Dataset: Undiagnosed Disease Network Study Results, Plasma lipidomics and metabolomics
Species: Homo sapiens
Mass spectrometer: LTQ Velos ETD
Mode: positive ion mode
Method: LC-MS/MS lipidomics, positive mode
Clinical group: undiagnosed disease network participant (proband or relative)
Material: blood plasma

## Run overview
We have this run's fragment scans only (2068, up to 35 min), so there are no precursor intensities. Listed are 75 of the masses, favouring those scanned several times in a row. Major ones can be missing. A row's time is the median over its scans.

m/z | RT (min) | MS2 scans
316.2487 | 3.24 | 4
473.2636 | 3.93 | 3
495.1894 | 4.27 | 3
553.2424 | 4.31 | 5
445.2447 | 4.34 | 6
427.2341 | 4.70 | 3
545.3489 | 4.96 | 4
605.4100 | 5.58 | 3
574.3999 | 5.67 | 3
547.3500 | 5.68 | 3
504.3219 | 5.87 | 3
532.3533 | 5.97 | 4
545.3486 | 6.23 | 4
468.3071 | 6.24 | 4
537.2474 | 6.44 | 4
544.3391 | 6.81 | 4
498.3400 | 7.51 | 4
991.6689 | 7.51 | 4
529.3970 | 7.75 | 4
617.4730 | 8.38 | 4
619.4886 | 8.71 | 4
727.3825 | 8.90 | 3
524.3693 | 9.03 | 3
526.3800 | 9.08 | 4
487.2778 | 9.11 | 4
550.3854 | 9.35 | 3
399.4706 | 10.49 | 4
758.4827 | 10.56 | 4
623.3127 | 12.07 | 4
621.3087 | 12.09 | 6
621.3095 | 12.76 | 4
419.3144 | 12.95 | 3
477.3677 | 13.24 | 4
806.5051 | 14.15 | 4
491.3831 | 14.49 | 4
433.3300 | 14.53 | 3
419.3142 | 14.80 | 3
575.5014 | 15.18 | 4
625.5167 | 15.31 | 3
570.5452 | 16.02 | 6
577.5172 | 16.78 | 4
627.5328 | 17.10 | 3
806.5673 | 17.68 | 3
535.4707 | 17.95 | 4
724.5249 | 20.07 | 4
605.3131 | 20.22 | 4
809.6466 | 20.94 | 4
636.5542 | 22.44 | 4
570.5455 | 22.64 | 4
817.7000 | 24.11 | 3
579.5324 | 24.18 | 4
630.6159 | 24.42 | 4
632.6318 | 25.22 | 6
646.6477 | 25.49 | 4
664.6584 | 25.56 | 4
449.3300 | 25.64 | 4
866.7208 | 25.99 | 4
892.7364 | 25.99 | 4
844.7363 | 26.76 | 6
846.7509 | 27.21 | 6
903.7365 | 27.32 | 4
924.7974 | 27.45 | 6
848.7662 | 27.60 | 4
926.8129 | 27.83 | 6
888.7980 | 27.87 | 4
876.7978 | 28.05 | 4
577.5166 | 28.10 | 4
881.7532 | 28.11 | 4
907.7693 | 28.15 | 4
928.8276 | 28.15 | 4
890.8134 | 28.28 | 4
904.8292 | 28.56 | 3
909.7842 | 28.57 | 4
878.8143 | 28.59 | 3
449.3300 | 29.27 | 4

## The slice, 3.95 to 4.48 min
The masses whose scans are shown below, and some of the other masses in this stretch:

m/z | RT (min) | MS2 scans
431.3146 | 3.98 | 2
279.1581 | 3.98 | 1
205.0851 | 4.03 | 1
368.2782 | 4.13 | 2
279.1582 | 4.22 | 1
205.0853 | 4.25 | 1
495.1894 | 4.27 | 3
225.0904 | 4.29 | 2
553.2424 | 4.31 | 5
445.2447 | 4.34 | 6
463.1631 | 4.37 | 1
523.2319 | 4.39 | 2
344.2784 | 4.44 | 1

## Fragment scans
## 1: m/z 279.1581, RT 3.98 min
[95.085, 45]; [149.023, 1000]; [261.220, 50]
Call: [M+H]+ of C16H22O4; a weak lead is Dibutyl phthalate, CCCCOC(=O)c1ccccc1C(=O)OCCCC or something close to it. (p = 0.51). Likely class: Benzene and substituted derivatives.
Annotated peaks:
- 149.023 = C8H5O3+
- 95.085 = C7H11+

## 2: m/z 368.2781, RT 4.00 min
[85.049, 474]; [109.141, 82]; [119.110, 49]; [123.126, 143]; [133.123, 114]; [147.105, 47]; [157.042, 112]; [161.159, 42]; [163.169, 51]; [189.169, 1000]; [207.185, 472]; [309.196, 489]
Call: Ion formula probably C21H38NO4+. This scan alone may not settle the call.

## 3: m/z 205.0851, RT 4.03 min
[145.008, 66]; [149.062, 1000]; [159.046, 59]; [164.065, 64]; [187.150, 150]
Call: Ion formula probably C12H13O3+. This scan alone may not settle the call. Some main peaks are unassigned, so the spectrum may be mixed.

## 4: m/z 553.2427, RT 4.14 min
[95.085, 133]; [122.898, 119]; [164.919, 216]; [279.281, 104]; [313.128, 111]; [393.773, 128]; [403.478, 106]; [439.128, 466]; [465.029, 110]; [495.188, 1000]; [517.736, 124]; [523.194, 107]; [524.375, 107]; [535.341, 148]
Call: Ion formula probably C32H33N4O5+. Another ion of the same compound would help confirm this.

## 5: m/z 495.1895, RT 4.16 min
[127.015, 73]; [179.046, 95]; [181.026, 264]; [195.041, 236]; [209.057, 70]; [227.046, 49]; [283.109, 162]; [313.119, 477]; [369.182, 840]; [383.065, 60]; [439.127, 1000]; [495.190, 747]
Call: Losses from the precursor: C4H8 to 439.127. Tentative formulas, best first: C21H37O9P2+, score 0.80. The first would be C21H36O9P2 as [M+H]+. If C21H37O9P2+: fragments: 439.127 C17H29O9P2+, 383.065 C13H21O9P2+, 369.182 C19H30O5P+, 313.119 C15H22O5P+, 283.109 C14H20O4P+, 227.046 C10H12O4P+, 209.057 C7H14O5P+, 195.041 C6H12O5P+, 181.026 C5H10O5P+, 179.046 C6H12O4P+, 127.015 C2H8O4P+. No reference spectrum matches.

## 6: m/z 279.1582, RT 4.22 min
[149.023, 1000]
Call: [M+H]+ of C16H22O4; a weak lead is Dibutyl phthalate, CCCCOC(=O)c1ccccc1C(=O)OCCCC or something close to it. (p = 0.51). Likely class: Benzene and substituted derivatives.
Annotated peaks:
- 149.023 = C8H5O3+

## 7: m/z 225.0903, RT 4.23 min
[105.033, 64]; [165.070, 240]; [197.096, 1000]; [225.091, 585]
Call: [M+H-H2O]+ of C15H14O3; best candidate, uncertain: methyl 2-hydroxy-2,2-diphenylacetate, COC(=O)C(O)(c1ccccc1)c1ccccc1. (p = 0.69).
Structure candidates for C15H14O3 [M+H-H2O]+, most likely first:
- methyl 2-hydroxy-2,2-diphenylacetate, COC(=O)C(O)(c1ccccc1)c1ccccc1, p=0.69
- other, p=0.31
Annotated peaks:
- 225.091 = precursor
- 197.096 = C14H13O+ (loss of CO)
- 165.070 = C13H9+ (loss of C2H4O2)
- 105.033 = C7H5O+

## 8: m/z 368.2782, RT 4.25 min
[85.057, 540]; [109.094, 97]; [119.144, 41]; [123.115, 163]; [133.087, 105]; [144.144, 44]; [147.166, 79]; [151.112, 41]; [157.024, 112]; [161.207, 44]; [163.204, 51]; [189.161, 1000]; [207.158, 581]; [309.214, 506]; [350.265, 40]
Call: Ion formula probably C21H38NO4+.

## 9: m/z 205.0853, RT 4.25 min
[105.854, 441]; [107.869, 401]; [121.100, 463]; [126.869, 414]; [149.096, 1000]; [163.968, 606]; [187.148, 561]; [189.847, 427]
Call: Ion formula probably C12H13O3+.

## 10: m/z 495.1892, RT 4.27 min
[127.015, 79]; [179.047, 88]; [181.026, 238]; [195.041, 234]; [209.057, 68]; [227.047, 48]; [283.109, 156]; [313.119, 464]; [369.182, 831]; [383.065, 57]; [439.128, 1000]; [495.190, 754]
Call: Losses from the precursor: C4H8 to 439.128. Tentative formulas, best first: C21H37O9P2+, score 0.83. The first would be C21H36O9P2 as [M+H]+. If C21H37O9P2+: assigned ions: 439.128 C17H29O9P2+, 383.065 C13H21O9P2+, 369.182 C19H30O5P+, 313.119 C15H22O5P+, 283.109 C14H20O4P+, 227.047 C10H12O4P+, 209.057 C7H14O5P+, 195.041 C6H12O5P+, 181.026 C5H10O5P+, 179.047 C6H12O4P+, 127.015 C2H8O4P+. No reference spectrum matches.

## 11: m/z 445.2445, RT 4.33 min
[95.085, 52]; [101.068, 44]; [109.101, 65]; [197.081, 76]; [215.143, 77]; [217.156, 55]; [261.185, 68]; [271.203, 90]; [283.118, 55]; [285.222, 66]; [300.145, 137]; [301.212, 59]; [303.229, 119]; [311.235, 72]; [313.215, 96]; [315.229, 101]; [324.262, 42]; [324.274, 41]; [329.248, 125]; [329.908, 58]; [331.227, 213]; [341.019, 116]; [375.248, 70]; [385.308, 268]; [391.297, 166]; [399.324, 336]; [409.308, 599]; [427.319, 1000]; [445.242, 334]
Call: Small ions: 109.101 C8H13+, 95.085 C7H11+. No formula scored well. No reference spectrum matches.

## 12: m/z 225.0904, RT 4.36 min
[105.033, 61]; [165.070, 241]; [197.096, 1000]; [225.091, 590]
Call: [M+H-H2O]+ of C15H14O3; best candidate, uncertain: methyl 2-hydroxy-2,2-diphenylacetate, COC(=O)C(O)(c1ccccc1)c1ccccc1. (p = 0.69).
Structure candidates for C15H14O3 [M+H-H2O]+, most likely first:
- methyl 2-hydroxy-2,2-diphenylacetate, COC(=O)C(O)(c1ccccc1)c1ccccc1, p=0.69
- other, p=0.31
Annotated peaks:
- 225.091 = precursor
- 197.096 = C14H13O+ (loss of CO)
- 165.070 = C13H9+ (loss of C2H4O2)
- 105.033 = C7H5O+

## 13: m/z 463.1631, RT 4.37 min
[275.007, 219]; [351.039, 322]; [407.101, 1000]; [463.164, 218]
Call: Losses from the precursor: C4H8 to 407.101. Tentative formulas, best first: C20H33O8P2+, score 0.43. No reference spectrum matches.

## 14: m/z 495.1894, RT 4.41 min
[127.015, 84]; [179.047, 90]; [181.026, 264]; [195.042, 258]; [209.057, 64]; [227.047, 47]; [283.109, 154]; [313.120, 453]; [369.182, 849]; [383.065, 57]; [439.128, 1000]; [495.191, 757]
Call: Losses from the precursor: C4H8 to 439.128. Tentative formulas, best first: C21H37O9P2+, score 0.68. The first would be C21H36O9P2 as [M+H]+. If C21H37O9P2+: fragment formulas: 439.128 C17H29O9P2+, 383.065 C13H21O9P2+, 369.182 C19H30O5P+, 313.120 C15H22O5P+, 283.109 C14H20O4P+, 227.047 C10H12O4P+, 209.057 C7H14O5P+, 195.042 C6H12O5P+, 181.026 C5H10O5P+, 179.047 C6H12O4P+, 127.015 C2H8O4P+. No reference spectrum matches.

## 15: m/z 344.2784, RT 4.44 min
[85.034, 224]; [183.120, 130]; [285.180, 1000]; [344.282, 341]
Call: Ion formula probably C19H38NO4+. Some main peaks are unassigned, so the spectrum may be mixed.

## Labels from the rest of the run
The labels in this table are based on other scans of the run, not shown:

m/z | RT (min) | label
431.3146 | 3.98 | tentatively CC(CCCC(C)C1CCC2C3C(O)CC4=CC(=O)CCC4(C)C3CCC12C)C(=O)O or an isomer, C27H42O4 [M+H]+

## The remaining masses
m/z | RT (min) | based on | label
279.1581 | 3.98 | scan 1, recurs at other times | tentatively Dibutyl phthalate or an isomer, C16H22O4 [M+H]+, usually a lab contaminant (perhaps background, or a peak's tail)
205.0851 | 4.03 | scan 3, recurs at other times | tentatively C12H13O3+ (the spectrum may be mixed) (perhaps background, or a peak's tail)
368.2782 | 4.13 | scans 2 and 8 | tentatively C21H38NO4+
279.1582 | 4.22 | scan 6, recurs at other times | tentatively Dibutyl phthalate or an isomer, C16H22O4 [M+H]+, usually a lab contaminant (perhaps background, or a peak's tail)
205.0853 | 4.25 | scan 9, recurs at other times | tentatively C12H13O3+ (perhaps background, or a peak's tail)
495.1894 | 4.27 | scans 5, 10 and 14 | unassigned
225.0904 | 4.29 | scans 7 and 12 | tentatively methyl 2-hydroxy-2,2-diphenylacetate, C15H14O3 [M+H-H2O]+
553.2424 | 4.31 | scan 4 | tentatively C32H33N4O5+
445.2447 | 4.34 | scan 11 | unassigned
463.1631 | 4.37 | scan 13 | unassigned
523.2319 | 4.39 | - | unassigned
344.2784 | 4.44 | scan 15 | tentatively C19H38NO4+ (the spectrum may be mixed)